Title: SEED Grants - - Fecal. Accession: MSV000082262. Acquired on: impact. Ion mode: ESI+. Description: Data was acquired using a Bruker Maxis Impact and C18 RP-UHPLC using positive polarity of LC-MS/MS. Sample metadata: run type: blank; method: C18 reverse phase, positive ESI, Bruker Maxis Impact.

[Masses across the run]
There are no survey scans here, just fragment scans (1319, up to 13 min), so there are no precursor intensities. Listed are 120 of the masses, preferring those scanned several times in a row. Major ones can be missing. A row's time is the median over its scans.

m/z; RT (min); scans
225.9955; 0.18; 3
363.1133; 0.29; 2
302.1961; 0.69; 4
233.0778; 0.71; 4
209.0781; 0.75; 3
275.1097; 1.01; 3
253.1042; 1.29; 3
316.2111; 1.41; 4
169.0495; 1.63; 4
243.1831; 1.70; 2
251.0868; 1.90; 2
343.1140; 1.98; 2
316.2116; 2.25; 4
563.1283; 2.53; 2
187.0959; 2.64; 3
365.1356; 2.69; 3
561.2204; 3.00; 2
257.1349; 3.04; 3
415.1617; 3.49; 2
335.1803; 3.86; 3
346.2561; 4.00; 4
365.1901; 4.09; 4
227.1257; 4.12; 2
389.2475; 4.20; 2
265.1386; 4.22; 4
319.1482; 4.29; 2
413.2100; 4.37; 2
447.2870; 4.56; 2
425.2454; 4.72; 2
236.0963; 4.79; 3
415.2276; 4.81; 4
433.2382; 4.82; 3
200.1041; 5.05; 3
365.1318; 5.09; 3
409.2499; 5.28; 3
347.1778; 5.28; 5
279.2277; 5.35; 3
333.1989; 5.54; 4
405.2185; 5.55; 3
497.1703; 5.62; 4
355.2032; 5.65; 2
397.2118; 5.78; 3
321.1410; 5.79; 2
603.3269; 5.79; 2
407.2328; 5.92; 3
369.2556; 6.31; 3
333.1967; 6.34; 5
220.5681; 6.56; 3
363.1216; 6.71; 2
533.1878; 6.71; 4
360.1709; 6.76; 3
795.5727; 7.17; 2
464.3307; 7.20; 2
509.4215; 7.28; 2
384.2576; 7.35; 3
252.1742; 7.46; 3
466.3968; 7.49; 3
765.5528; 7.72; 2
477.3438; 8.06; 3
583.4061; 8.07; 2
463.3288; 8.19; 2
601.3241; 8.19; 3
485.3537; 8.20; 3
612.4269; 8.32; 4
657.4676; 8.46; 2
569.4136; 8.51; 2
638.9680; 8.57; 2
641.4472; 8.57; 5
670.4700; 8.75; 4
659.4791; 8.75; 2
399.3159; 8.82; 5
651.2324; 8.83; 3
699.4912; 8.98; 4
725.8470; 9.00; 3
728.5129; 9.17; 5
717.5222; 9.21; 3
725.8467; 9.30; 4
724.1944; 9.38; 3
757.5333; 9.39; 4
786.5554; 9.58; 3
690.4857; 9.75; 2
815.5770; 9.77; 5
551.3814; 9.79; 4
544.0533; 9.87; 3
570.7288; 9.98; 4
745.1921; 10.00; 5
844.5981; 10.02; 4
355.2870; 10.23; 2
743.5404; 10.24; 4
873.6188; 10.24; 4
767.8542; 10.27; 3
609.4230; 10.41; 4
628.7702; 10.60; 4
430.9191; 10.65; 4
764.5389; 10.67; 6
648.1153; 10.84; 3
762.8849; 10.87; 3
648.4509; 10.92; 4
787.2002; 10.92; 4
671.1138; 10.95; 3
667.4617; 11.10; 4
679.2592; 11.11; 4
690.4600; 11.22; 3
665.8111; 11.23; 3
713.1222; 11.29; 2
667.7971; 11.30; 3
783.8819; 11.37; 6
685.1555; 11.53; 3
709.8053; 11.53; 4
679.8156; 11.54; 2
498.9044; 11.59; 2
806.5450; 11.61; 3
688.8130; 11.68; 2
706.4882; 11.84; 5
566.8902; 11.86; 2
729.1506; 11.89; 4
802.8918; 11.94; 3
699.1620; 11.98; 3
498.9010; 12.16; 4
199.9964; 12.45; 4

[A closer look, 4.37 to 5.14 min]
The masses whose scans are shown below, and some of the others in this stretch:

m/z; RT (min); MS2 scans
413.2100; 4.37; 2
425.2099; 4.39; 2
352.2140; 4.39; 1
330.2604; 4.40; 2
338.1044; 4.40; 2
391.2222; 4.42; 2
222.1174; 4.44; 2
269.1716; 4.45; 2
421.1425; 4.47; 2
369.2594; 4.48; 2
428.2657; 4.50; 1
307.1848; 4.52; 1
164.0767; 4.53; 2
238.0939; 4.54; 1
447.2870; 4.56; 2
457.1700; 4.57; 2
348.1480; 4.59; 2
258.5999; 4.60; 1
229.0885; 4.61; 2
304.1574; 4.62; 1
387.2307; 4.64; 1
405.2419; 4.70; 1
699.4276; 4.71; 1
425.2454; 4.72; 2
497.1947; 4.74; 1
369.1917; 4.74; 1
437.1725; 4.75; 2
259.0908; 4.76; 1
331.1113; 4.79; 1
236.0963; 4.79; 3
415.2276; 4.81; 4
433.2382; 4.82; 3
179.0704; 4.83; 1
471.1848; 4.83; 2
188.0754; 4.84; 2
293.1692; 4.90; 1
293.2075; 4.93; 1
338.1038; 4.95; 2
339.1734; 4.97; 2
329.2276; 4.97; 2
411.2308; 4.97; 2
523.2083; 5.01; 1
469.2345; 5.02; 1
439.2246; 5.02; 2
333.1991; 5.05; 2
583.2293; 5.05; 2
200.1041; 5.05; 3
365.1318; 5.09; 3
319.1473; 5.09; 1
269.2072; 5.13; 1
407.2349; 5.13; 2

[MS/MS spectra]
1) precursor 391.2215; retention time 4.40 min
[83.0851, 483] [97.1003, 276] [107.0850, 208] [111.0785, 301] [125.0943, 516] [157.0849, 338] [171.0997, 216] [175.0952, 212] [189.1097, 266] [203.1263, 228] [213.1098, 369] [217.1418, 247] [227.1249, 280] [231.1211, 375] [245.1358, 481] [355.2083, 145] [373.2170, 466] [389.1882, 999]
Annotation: Low-mass fragments fit 97.1003 C7H13+, 83.0851 C6H11+. No formula scored well. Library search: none.

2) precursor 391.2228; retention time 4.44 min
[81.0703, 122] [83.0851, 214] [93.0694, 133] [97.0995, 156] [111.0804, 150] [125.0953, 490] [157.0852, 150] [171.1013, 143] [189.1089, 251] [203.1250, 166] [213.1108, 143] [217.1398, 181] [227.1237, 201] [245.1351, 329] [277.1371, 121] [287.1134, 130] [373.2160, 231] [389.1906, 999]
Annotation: Low-mass fragments fit 97.0995 C7H13+, 83.0851 C6H11+. No formula scored well. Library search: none.

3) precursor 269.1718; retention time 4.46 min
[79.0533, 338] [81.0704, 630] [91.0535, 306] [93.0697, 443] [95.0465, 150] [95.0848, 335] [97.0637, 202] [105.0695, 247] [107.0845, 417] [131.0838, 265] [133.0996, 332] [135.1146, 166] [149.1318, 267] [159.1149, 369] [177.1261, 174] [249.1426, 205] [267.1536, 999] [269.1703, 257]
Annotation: Ion formula probably C15H25O4+. A better scan would help confirm this.
Peak formulas, by exact mass: m/z 79.0533 C6H7+ loss of C9H18O4; m/z 81.0704 C6H9+ loss of C9H16O4; m/z 91.0535 C7H7+ loss of C8H18O4; m/z 93.0697 C7H9+ loss of C8H16O4; m/z 95.0848 C7H11+ loss of C8H14O4; m/z 97.0637 C6H9O+ loss of C9H16O3; m/z 105.0695 C8H9+ loss of C7H16O4; m/z 107.0845 C8H11+ loss of C7H14O4; m/z 133.0996 C10H13+ loss of C5H12O4; m/z 149.1318 C11H17+ loss of C4H8O4; m/z 177.1261 C12H17O+ loss of C3H8O3

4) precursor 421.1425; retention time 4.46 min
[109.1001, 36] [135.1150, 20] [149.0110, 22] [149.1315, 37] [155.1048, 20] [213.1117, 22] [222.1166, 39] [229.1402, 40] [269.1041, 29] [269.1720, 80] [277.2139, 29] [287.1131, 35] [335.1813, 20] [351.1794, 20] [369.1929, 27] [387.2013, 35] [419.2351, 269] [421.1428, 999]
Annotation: Ion formula probably C19H26NaO9+. This ion alone may not settle the call.

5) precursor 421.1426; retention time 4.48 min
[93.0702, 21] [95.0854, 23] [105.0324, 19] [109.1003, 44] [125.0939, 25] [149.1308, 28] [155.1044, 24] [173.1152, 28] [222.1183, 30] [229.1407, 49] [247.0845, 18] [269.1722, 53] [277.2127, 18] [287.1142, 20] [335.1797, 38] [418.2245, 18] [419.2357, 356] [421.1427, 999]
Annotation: Ion formula probably C19H26NaO9+. This ion alone may not settle the call.

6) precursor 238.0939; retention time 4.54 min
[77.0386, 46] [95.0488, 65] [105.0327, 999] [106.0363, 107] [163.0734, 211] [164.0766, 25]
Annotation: Ion formula probably C9H12N5O3+. Likely class: Benzene and substituted derivatives.
Peak formulas, by exact mass: m/z 77.0386 C6H5+ loss of C3H7N5O3; m/z 95.0488 C6H7O+ loss of C3H5N5O2

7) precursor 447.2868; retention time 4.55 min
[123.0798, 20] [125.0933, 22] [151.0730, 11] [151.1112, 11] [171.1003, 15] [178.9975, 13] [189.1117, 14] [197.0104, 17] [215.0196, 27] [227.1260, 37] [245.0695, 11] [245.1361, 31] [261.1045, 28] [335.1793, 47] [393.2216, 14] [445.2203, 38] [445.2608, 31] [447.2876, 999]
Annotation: No formula scored well. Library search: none.

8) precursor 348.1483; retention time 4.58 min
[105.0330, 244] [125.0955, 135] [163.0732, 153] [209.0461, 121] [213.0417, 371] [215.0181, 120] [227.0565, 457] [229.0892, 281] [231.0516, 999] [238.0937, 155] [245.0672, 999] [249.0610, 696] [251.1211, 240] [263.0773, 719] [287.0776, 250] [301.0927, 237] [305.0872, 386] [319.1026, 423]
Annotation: No formula scored well. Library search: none.

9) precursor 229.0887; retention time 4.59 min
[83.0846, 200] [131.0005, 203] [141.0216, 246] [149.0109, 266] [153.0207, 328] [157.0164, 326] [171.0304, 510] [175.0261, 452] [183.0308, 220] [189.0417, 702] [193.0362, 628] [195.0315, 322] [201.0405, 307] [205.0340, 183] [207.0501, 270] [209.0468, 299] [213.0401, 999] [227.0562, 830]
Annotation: Low-mass fragments fit 83.0846 C6H11+. No formula scored well. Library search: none.

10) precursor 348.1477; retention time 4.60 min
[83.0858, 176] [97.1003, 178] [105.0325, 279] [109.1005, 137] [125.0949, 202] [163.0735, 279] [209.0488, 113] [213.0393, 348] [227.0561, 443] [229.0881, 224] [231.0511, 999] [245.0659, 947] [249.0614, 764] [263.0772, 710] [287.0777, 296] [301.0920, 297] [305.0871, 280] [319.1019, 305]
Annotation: Low-mass fragments fit 97.1003 C7H13+, 83.0858 C6H11+. Tentative formulas, best first: C18H22NO6+, score 0.11. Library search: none.

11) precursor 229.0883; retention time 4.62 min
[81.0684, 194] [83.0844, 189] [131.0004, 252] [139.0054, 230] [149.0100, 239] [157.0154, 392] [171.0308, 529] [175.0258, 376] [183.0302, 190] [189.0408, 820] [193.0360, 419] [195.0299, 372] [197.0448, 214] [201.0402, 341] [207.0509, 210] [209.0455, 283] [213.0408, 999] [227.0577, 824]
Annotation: Low-mass fragments fit 83.0844 C6H11+. No formula scored well. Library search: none.

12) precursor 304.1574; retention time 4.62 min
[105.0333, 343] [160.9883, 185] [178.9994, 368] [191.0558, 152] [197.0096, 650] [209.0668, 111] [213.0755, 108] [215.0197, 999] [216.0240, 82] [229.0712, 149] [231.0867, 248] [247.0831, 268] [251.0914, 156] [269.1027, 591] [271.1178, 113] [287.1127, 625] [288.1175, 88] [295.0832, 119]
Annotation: Likely calcium adduct ion: CaC16H26NO2+.

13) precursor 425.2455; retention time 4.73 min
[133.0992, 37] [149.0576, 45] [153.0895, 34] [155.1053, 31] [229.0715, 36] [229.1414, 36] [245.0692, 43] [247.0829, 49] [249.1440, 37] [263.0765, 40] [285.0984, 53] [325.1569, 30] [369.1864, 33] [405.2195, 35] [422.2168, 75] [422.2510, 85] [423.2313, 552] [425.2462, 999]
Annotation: Tentative formulas, best first: C25H33N2O4+, score 0.19. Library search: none.

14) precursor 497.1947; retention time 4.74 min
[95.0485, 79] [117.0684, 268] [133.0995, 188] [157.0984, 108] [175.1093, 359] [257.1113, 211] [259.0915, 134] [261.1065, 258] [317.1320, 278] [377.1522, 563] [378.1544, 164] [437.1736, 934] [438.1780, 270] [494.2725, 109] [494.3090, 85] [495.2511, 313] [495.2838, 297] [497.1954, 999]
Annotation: Neutral losses: C2H4O2 to 437.1736, C6H12O6 to 317.1320. No formula scored well. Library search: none.

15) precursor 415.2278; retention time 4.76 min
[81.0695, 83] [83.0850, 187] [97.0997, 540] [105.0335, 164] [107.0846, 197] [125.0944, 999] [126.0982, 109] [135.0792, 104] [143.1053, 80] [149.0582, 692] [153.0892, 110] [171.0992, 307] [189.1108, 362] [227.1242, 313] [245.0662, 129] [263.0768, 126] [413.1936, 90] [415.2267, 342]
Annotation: Tentative formulas, best first: C23H29F2N4O+, score 0.72. Top candidate: [M+H]+ of C23H28F2N4O. Assuming C23H29F2N4O+: assigned product ions: 263.0768 C12H9F2N4O+, 245.0662 C12H7F2N4+, 189.1108 C10H15F2O+, 171.0992 C10H13F2+, 107.0846 C8H11+, 105.0335 C7H5O+, 97.0997 C7H13+, 83.0850 C6H11+, 81.0695 C6H9+. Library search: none.

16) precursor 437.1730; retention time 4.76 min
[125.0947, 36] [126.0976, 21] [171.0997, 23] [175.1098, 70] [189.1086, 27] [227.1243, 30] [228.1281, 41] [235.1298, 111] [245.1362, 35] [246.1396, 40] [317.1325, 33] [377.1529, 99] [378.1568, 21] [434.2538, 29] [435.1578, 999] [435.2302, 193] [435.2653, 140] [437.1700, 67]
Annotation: Ion formula probably C20H30NaO9+. Some main peaks are unassigned, so the spectrum may be mixed.

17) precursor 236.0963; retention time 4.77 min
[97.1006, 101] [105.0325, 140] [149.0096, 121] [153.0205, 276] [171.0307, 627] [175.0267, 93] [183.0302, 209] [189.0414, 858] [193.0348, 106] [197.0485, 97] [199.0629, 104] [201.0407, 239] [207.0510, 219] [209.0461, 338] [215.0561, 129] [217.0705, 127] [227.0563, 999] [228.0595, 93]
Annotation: Likely calcium adduct ion: CaC11H18NO2+.

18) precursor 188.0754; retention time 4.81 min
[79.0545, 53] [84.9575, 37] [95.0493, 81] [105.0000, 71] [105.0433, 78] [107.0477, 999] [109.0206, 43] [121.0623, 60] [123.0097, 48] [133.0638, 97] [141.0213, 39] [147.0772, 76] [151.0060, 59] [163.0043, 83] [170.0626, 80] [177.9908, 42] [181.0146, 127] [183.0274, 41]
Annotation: Tentative formulas, best first: C8H14NO2S+, score 0.51. Assuming C8H14NO2S+: assigned ions: 170.0626 C8H12NOS+, 107.0477 C7H7O+, 105.0000 C3H5O2S+, 95.0493 C6H7O+, 79.0545 C6H7+. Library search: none.

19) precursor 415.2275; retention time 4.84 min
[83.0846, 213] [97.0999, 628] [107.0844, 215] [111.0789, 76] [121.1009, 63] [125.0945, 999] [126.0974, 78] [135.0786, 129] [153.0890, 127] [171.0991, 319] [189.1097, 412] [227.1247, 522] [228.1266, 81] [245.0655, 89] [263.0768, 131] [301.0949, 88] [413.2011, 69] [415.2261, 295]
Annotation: Composition C21H35O8+; not identified further.
Peak formulas, by exact mass: m/z 83.0846 C6H11+; m/z 97.0999 C7H13+; m/z 107.0844 C8H11+; m/z 111.0789 C7H11O+; m/z 121.1009 C9H13+; m/z 125.0945 C8H13O+; m/z 245.0655 C10H13O7+ loss of C11H22O; m/z 263.0768 C10H15O8+ loss of C11H20; m/z 301.0949 C13H17O8+ loss of C8H18

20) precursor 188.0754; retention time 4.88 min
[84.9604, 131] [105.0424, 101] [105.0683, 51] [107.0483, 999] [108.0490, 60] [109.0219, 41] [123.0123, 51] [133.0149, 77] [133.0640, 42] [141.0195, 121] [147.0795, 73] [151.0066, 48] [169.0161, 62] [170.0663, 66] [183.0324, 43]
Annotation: Tentative formulas, best first: C8H14NO2S+, score 0.46. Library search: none.

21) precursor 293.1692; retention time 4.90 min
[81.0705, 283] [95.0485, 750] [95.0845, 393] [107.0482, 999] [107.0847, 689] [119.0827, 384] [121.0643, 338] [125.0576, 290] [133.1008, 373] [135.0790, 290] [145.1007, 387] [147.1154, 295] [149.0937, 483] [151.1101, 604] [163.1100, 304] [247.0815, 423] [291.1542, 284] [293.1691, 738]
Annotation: Low-mass fragments fit 81.0705 C6H9+. Tentative formulas, best first: C12H25N2O6+, score 0.12. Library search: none.

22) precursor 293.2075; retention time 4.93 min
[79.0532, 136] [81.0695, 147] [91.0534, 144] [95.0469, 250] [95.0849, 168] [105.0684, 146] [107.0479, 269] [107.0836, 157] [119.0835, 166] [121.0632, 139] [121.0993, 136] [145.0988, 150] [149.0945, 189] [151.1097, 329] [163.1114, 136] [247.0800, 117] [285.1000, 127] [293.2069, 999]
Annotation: Tentative formulas, best first: C13H29N2O5+, score 0.18. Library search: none.

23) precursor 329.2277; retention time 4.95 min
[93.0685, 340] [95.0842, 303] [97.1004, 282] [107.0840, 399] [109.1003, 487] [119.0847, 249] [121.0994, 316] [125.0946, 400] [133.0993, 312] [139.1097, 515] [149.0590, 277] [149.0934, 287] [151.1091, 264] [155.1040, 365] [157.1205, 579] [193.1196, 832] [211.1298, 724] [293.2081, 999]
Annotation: Neutral losses: 2 H2O to 293.2081. Low-mass fragments fit 97.1004 C7H13+. No formula scored well. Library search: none.

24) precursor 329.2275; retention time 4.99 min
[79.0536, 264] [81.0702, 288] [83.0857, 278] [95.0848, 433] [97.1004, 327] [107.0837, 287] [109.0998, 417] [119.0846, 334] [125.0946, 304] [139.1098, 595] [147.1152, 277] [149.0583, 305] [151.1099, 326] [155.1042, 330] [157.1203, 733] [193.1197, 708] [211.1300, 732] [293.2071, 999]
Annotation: Neutral losses: 2 H2O to 293.2071. Low-mass fragments fit 97.1004 C7H13+, 83.0857 C6H11+. No formula scored well. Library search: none.

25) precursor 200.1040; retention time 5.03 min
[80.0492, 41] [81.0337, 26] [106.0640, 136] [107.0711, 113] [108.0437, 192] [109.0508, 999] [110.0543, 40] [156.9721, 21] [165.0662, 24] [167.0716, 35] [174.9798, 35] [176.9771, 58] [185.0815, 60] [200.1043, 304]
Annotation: Ion formula probably C8H14N3O3+. A better scan would help confirm this.
Peak formulas, by exact mass: m/z 80.0492 C5H6N+ loss of C3H8N2O3; m/z 106.0640 C7H8N+ loss of CH6N2O3; m/z 107.0711 C4H11O3+ loss of C4H3N3; m/z 108.0437 C6H6NO+ loss of C2H8N2O2; m/z 200.1043 precursor

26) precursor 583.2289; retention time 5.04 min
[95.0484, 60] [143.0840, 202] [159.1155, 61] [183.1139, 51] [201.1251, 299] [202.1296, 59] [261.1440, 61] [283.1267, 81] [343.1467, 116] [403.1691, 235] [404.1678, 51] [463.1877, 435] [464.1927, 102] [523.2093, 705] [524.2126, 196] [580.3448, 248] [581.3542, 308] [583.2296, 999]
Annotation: Neutral losses: C2H4O2 to 523.2093, C6H12O6 to 403.1691. No formula scored well. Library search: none.

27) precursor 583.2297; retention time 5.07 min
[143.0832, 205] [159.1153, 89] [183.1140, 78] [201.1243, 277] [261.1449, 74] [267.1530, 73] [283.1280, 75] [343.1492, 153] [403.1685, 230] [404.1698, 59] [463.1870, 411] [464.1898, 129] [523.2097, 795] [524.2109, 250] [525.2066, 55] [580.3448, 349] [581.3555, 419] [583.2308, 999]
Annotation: Ion C26H40NaO13+, likely [M+Na]+ of C26H40O13; structure open.

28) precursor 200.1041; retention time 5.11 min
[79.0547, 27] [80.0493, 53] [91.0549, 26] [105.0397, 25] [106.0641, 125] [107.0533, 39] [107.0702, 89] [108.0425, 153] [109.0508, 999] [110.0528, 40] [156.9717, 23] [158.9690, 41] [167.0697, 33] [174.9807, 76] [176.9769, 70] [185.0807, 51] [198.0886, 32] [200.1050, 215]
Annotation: Ion formula probably C8H14N3O3+. A better scan would help confirm this.
Peak formulas, by exact mass: m/z 80.0493 C5H6N+ loss of C3H8N2O3; m/z 106.0641 C7H8N+ loss of CH6N2O3; m/z 107.0702 C4H11O3+ loss of C4H3N3; m/z 200.1050 precursor

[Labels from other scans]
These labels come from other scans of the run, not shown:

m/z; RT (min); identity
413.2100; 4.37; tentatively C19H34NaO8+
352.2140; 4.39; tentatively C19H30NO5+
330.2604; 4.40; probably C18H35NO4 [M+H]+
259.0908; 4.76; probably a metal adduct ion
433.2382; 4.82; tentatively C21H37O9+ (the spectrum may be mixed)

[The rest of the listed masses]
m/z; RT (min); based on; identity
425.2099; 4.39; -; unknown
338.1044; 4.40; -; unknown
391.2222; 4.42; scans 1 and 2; unknown
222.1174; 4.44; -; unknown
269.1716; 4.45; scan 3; tentatively C15H25O4+
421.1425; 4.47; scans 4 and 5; tentatively C19H26NaO9+
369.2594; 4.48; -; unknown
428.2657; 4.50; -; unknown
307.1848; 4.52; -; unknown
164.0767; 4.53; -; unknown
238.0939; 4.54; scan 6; tentatively C9H12N5O3+
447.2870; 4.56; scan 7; unknown
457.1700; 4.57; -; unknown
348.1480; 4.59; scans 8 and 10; unknown
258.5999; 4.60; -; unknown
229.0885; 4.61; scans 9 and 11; unknown
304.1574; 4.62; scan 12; probably a calcium adduct ion
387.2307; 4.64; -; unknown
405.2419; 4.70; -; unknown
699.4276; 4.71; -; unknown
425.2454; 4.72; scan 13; unknown
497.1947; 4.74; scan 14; unknown
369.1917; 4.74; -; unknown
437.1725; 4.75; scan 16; tentatively C20H30NaO9+ (the spectrum may be mixed)
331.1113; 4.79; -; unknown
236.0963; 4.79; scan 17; probably a calcium adduct ion
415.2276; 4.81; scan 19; C21H35O8+
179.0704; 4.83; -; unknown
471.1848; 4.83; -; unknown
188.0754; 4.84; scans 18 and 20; unknown
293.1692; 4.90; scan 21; unknown
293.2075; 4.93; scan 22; unknown
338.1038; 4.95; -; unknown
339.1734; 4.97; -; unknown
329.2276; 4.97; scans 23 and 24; unknown
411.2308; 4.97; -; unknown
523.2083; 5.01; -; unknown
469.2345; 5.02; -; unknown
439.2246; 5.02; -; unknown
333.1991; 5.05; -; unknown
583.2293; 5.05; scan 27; probably C26H40O13 [M+Na]+
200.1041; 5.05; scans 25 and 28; tentatively C8H14N3O3+
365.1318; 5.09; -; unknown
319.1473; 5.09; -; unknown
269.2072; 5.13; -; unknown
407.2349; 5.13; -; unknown